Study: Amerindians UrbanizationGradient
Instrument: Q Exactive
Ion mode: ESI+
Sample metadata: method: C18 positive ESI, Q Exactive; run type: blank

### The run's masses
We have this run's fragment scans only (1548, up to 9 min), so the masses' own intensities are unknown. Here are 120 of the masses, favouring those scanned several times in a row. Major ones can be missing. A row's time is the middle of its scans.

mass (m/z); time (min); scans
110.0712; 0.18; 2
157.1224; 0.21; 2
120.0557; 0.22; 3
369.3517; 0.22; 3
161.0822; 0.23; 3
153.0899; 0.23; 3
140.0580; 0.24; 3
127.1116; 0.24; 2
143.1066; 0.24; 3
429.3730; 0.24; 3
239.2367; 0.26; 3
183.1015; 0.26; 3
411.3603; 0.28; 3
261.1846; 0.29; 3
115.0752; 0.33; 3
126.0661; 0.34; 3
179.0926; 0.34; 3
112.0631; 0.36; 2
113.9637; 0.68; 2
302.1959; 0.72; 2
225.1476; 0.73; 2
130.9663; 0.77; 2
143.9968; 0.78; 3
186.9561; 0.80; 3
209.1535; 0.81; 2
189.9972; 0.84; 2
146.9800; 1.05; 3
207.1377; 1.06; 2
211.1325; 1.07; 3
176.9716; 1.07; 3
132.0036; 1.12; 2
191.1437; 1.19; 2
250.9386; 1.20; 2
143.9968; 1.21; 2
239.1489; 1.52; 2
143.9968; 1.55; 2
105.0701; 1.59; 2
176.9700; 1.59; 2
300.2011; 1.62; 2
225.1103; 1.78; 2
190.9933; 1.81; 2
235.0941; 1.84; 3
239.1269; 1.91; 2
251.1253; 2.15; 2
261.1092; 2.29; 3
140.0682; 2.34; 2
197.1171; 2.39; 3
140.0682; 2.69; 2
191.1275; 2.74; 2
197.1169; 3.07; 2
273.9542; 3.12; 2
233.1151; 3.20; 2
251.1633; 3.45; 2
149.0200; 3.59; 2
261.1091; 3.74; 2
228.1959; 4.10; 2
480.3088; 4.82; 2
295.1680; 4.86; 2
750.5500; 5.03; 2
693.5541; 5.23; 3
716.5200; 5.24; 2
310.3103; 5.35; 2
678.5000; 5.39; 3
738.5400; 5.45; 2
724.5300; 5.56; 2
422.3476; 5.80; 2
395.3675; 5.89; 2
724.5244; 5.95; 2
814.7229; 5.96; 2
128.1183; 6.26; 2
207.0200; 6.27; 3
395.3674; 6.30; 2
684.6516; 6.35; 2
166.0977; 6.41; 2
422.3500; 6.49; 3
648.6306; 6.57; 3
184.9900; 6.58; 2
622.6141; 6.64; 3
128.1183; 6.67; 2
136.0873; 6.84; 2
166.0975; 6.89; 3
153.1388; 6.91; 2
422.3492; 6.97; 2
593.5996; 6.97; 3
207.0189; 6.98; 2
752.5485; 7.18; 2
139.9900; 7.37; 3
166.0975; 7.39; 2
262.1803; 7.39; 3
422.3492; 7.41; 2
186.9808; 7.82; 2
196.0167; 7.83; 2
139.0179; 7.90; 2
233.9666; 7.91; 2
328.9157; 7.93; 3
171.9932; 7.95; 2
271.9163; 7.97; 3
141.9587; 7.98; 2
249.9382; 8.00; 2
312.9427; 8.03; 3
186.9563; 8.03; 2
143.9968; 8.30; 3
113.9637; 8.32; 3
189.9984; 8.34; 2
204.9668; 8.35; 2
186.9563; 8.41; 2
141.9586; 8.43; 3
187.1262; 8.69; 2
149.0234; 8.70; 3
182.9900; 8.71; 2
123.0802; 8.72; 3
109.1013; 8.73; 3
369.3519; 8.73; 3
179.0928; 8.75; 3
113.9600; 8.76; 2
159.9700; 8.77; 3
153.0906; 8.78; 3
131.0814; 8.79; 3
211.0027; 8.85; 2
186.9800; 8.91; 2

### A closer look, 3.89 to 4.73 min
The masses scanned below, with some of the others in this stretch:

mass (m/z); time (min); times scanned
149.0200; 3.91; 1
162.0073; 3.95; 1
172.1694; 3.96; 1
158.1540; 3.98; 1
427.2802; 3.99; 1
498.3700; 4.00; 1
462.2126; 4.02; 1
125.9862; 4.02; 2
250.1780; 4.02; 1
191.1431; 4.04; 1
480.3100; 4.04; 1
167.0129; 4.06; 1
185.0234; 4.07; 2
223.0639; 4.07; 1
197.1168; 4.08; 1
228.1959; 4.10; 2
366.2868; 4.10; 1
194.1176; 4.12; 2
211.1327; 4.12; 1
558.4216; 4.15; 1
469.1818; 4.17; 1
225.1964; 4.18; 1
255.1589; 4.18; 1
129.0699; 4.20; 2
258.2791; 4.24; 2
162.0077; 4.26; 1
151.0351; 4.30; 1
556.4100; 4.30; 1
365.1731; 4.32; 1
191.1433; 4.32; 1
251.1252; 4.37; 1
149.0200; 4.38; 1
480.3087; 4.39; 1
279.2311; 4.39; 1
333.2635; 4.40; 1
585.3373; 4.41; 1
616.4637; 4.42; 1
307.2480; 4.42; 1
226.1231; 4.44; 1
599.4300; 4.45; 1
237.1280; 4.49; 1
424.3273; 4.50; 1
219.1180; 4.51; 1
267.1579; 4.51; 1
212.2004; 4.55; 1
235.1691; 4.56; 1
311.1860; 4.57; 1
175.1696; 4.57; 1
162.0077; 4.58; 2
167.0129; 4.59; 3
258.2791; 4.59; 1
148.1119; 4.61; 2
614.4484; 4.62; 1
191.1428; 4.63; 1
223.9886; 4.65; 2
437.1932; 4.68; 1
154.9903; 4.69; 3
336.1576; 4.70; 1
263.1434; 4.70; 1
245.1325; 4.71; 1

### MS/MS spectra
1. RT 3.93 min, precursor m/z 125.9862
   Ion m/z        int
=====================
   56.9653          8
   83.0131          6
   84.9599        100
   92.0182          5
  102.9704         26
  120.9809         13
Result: Reads as calcium adduct ion (CaC3H4NO2+).

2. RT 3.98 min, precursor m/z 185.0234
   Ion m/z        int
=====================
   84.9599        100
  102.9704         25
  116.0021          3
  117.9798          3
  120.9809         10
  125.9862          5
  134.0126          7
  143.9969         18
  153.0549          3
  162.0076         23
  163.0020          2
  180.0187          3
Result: Reads as calcium adduct ion (CaC5H9N2O3+).

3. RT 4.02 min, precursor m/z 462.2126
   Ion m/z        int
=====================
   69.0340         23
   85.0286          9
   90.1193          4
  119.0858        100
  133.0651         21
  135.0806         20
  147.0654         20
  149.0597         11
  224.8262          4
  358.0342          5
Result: Likely formula C24H28O8 ([M+NH4]+, ion C24H32NO8+).
Assigned peaks: 69.0340 C4H5O+; 85.0286 C4H5O2+; 119.0858 C9H11+; 133.0651 C9H9O+; 135.0806 C9H11O+; 147.0654 C6H11O4+; 149.0597 C9H9O2+

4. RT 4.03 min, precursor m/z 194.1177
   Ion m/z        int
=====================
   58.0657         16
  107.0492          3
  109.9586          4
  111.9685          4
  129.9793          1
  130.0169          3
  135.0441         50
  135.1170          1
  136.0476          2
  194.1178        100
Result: Tentatively (4-carboxyphenyl)methyl-trimethylazanium, C[N+](C)(C)Cc1ccc(C(=O)O)cc1 (C11H16NO2, [M]+).
Assigned peaks: 58.0657 C3H8N+; 107.0492 C7H7O+; 135.0441 C8H7O2+; 194.1178 precursor
Candidates for C11H16NO2 [M]+, with the chance of each: 0.56 (4-carboxyphenyl)methyl-trimethylazanium, C[N+](C)(C)Cc1ccc(C(=O)O)cc1; 0.06 (3-carboxyphenyl)methyl-trimethylazanium, C[N+](C)(C)Cc1cccc(C(=O)O)c1; 0.38 something else

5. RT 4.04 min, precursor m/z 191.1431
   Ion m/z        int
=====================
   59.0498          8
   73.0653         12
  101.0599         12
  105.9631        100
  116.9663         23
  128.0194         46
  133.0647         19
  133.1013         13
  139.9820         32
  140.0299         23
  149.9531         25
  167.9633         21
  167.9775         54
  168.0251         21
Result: The ion is C13H19O+. A better scan would help confirm this. Much of the strong signal is not assigned to this ion.

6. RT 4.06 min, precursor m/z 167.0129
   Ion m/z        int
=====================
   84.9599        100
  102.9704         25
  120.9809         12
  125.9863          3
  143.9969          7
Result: Reads as inorganic or metal-containing ion.

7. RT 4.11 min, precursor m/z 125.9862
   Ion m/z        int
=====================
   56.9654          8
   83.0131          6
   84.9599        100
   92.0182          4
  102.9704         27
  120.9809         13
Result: Reads as calcium adduct ion (CaC3H4NO2+).

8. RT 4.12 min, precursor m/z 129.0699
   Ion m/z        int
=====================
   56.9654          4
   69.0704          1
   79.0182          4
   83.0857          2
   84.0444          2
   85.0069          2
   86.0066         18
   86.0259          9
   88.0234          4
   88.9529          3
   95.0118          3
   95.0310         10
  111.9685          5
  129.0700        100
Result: Best ion formula, uncertain: C10H9+.

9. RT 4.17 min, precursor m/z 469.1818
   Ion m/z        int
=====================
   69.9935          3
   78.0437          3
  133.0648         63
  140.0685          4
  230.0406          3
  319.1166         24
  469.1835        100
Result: Best ion formula, uncertain: C24H30NaO8+.
Assigned peaks: 133.0648 C9H9O+; 319.1166 C15H20NaO6+; 469.1835 precursor

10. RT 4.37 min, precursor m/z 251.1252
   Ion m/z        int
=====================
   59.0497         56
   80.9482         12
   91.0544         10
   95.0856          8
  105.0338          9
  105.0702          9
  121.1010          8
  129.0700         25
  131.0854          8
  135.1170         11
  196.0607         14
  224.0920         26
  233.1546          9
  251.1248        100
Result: Likely formula C12H20O4 ([M+Na]+, ion C12H20NaO4+). This ion alone may not settle the call.
Assigned peaks: 59.0497 C3H7O+; 91.0544 C7H7+; 95.0856 C7H11+; 105.0338 C7H5O+; 105.0702 C8H9+; 121.1010 C9H13+; 129.0700 C10H9+; 131.0854 C10H11+; 135.1170 C10H15+; 251.1248 precursor

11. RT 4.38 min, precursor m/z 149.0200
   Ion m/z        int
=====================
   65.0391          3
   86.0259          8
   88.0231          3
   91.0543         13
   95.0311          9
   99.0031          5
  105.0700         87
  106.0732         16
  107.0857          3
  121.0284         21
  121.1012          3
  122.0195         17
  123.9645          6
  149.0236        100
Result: Not annotated.

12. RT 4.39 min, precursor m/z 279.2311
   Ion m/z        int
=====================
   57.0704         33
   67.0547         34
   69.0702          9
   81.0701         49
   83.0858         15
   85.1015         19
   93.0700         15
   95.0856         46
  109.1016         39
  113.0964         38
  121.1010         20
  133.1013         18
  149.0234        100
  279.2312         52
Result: The ion is C18H31O2+.
Assigned peaks: 57.0704 C4H9+; 67.0547 C5H7+; 69.0702 C5H9+; 81.0701 C6H9+; 83.0858 C6H11+; 85.1015 C6H13+; 93.0700 C7H9+; 95.0856 C7H11+; 109.1016 C8H13+; 113.0964 C7H13O+; 121.1010 C9H13+; 133.1013 C10H13+; 279.2312 precursor

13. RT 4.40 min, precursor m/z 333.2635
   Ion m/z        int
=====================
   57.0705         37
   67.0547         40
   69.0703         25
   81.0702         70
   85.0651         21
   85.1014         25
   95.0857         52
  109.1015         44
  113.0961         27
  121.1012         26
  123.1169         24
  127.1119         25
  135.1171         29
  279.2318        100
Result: Likely formula C18H36O5 ([M+H]+, ion C18H37O5+).
Assigned peaks: 57.0705 C4H9+; 67.0547 C5H7+; 69.0703 C5H9+; 81.0702 C6H9+; 85.0651 C5H9O+; 85.1014 C6H13+; 95.0857 C7H11+; 109.1015 C8H13+; 113.0961 C7H13O+; 121.1012 C9H13+; 123.1169 C9H15+; 127.1119 C8H15O+; 135.1171 C10H15+; 279.2318 C18H31O2+
Candidates for C18H36O5 [M+H]+, with the chance of each: 0.09 9,11,12-trihydroxyoctadecanoic acid, CCCCCCC(O)C(O)CC(O)CCCCCCCC(=O)O; 0.06 10,11,12-trihydroxyoctadecanoic acid, CCCCCCC(O)C(O)C(O)CCCCCCCCC(=O)O; 0.05 9,10,12-trihydroxyoctadecanoic acid, CCCCCCC(O)CC(O)C(O)CCCCCCCC(=O)O; 0.80 something else

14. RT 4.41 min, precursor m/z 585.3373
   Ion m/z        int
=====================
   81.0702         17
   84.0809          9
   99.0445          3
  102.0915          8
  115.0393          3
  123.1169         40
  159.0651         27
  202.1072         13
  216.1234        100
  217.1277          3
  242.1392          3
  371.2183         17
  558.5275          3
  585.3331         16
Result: Best ion formula, uncertain: C29H49N2O10+.
Assigned peaks: 81.0702 C6H9+; 84.0809 C5H10N+; 102.0915 C5H12NO+; 123.1169 C9H15+; 159.0651 C7H11O4+; 202.1072 C9H16NO4+; 216.1234 C10H18NO4+; 371.2183 C18H31N2O6+; 585.3331 precursor

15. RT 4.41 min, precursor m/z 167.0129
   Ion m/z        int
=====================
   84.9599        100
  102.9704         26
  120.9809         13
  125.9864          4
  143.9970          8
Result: Reads as inorganic or metal-containing ion.

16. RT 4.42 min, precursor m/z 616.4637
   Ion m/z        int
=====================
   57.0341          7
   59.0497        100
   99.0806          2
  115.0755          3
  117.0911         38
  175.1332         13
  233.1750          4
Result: [M+NH4]+ of C30H62O11, probably PPG (10), CC(O)COC(C)COC(C)COC(C)COC(C)COC(C)COC(C)COC(C)COC(C)COC(C)CO.
Assigned peaks: 57.0341 C3H5O+; 59.0497 C3H7O+; 117.0911 C6H13O2+; 175.1332 C9H19O3+; 233.1750 C12H25O4+
Candidates for C30H62O11 [M+NH4]+, with the chance of each: 0.81 PPG (10), CC(O)COC(C)COC(C)COC(C)COC(C)COC(C)COC(C)COC(C)COC(C)COC(C)CO; 0.06 CC(O)COC(C)COC(C)COC(C)COC(C)COCC(C)OCC(C)OCC(C)OCC(C)OCC(C)O; 0.13 something else

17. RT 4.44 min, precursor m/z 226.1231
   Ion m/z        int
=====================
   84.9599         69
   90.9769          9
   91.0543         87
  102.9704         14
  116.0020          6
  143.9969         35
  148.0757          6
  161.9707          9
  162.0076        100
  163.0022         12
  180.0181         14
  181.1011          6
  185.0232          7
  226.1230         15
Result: Best ion formula, uncertain: C15H16NO+. Much of the strong signal is not assigned to this ion.

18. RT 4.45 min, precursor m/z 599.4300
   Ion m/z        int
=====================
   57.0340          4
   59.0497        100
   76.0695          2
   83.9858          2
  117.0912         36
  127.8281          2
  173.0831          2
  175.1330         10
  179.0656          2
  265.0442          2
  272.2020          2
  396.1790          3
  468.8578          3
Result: Small ions: 117.0912 C6H13O2+, 59.0497 C3H7O+.

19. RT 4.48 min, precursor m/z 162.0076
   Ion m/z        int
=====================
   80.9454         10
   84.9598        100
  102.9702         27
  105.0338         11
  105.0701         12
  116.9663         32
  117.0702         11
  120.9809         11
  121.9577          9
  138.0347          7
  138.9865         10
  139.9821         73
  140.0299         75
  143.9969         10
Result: Reads as inorganic or metal-containing ion.

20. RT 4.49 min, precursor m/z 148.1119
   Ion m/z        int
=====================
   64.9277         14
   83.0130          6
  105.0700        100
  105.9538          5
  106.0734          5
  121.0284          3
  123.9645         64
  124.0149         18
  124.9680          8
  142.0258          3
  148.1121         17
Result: Best ion formula, uncertain: C10H14N+. This ion alone may not settle the call.
Assigned peaks: 105.0700 C8H9+; 148.1121 precursor

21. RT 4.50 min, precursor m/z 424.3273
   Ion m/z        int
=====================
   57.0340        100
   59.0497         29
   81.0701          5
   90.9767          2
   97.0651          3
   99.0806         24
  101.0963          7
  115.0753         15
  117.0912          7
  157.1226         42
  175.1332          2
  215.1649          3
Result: Tentatively C=CCOCC(C)OCC(C)OCC(C)OCC(C)OCC(C)OCC(C)O (C21H42O7, [M+NH4]+).
Assigned peaks: 57.0340 C3H5O+; 59.0497 C3H7O+; 81.0701 C6H9+; 99.0806 C6H11O+; 101.0963 C6H13O+; 115.0753 C6H11O2+; 117.0912 C6H13O2+; 157.1226 C9H17O2+
Candidates for C21H42O7 [M+NH4]+, with the chance of each: 0.61 C=CCOCC(C)OCC(C)OCC(C)OCC(C)OCC(C)OCC(C)O; 0.03 C=CCOC(C)COC(C)COC(C)COC(C)COC(C)COC(C)CO (in silico); 0.36 something else

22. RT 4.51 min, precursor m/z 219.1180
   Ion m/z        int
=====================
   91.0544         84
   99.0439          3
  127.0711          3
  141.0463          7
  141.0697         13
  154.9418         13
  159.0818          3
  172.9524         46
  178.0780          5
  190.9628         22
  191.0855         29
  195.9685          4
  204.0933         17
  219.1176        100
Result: Best ion formula, uncertain: C17H15+. This ion alone may not settle the call.
Assigned peaks: 91.0544 C7H7+; 141.0697 C11H9+; 191.0855 C15H11+; 204.0933 C16H12+•; 219.1176 precursor

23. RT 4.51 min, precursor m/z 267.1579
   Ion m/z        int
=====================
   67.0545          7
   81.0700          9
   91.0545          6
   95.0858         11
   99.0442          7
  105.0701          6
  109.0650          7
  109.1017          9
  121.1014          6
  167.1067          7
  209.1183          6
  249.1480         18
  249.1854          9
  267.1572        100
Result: Losses from the precursor: H2O to 249.1480. Small ions: 121.1014 C9H13+, 109.1017 C8H13+, 109.0650 C7H9O+, 105.0701 C8H9+, 99.0442 C5H7O2+, 95.0858 C7H11+, 91.0545 C7H7+, 81.0700 C6H9+, 67.0545 C5H7+.

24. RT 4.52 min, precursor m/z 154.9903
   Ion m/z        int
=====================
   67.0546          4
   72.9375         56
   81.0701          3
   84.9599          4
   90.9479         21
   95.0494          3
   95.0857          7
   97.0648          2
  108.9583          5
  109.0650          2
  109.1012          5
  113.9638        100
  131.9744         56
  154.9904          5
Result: Reads as inorganic or metal-containing ion.

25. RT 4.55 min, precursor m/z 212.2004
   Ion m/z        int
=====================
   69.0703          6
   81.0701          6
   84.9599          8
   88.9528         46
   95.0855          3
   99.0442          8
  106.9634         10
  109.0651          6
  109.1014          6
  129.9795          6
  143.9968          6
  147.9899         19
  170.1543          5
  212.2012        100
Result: Likely formula C13H25NO ([M+H]+, ion C13H26NO+).

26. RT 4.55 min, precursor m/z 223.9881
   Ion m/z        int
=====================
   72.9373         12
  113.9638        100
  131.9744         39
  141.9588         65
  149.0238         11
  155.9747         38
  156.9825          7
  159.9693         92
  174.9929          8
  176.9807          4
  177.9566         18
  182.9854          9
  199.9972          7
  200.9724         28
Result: Reads as inorganic or metal-containing ion.

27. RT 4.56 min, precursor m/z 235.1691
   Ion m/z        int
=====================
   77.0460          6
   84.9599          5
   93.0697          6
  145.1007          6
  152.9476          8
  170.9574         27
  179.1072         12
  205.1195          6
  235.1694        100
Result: Best ion formula, uncertain: C15H23O2+.

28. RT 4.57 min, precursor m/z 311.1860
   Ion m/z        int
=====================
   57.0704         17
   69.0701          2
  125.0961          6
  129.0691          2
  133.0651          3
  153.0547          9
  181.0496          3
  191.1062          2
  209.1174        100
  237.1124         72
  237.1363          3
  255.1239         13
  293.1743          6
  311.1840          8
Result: Likely formula C17H26O5 ([M+H]+, ion C17H27O5+).
Assigned peaks: 57.0704 C4H9+; 125.0961 C8H13O+; 153.0547 C8H9O3+; 209.1174 C12H17O3+; 237.1124 C13H17O4+; 255.1239 C13H19O5+; 293.1743 C17H25O4+; 311.1840 precursor

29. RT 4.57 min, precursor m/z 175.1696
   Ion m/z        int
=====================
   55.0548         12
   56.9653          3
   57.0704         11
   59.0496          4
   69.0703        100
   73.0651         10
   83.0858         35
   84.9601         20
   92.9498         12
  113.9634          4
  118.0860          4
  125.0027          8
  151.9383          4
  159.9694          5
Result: Likely formula C10H22O2 ([M+H]+, ion C10H23O2+).
Assigned peaks: 55.0548 C4H7+; 57.0704 C4H9+; 69.0703 C5H9+; 73.0651 C4H9O+; 83.0858 C6H11+

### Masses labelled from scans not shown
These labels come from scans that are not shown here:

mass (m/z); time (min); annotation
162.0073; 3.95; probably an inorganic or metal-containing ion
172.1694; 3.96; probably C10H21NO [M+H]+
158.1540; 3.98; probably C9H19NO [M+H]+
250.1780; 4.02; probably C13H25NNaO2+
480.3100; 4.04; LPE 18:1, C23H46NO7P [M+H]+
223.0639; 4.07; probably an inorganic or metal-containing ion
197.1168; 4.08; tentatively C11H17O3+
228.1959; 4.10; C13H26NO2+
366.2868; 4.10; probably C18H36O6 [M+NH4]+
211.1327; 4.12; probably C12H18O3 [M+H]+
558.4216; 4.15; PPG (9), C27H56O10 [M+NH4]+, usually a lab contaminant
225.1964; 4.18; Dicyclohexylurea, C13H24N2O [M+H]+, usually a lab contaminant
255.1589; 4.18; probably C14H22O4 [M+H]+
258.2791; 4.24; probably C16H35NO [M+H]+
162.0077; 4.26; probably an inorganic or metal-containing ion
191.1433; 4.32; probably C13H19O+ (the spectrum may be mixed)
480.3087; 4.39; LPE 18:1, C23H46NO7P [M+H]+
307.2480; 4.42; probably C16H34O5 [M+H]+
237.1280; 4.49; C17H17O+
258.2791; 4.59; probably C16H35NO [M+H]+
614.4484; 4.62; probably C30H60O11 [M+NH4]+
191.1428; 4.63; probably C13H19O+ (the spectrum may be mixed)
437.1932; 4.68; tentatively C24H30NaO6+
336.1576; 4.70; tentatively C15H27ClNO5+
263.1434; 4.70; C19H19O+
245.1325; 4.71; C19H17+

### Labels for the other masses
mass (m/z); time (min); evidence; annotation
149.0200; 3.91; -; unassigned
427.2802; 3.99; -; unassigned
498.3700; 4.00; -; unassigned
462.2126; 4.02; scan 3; probably C24H28O8 [M+NH4]+
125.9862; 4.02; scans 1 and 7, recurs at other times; probably a calcium adduct ion (perhaps background, or a peak's tail)
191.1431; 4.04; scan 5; probably C13H19O+ (the spectrum may be mixed)
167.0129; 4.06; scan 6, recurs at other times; probably an inorganic or metal-containing ion (perhaps background, or a peak's tail)
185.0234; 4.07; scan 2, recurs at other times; probably a calcium adduct ion (perhaps background, or a peak's tail)
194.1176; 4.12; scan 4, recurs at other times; tentatively (4-carboxyphenyl)methyl-trimethylazanium, C11H16NO2 [M]+, usually a lab contaminant (perhaps background, or a peak's tail)
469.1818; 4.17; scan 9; tentatively C24H30NaO8+
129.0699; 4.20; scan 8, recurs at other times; tentatively C10H9+ (perhaps background, or a peak's tail)
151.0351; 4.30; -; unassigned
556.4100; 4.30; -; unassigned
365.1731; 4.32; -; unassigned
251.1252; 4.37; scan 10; probably C12H20O4 [M+Na]+
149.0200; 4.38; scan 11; unassigned
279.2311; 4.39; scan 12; C18H31O2+
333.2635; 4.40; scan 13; probably C18H36O5 [M+H]+
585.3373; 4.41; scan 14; tentatively C29H49N2O10+
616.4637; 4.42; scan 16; likely PPG (10), C30H62O11 [M+NH4]+, usually a lab contaminant
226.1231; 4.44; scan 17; tentatively C15H16NO+ (the spectrum may be mixed)
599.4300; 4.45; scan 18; unassigned
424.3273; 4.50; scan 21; tentatively C=CCOCC(C)OCC(C)OCC(C)OCC(C)OCC(C)OCC(C)O, C21H42O7 [M+NH4]+, usually a lab contaminant
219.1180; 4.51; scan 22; tentatively C17H15+
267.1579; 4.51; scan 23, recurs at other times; unassigned (perhaps background, or a peak's tail)
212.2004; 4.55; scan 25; probably C13H25NO [M+H]+
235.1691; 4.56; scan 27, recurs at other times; tentatively C15H23O2+ (perhaps background, or a peak's tail)
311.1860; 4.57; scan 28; probably C17H26O5 [M+H]+
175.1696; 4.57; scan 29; probably C10H22O2 [M+H]+
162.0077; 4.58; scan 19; probably an inorganic or metal-containing ion
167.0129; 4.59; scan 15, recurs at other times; probably an inorganic or metal-containing ion (perhaps background, or a peak's tail)
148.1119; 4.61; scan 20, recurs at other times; tentatively C10H14N+ (perhaps background, or a peak's tail)
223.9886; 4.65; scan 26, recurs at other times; probably an inorganic or metal-containing ion (perhaps background, or a peak's tail)
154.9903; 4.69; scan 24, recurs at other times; probably an inorganic or metal-containing ion (perhaps background, or a peak's tail)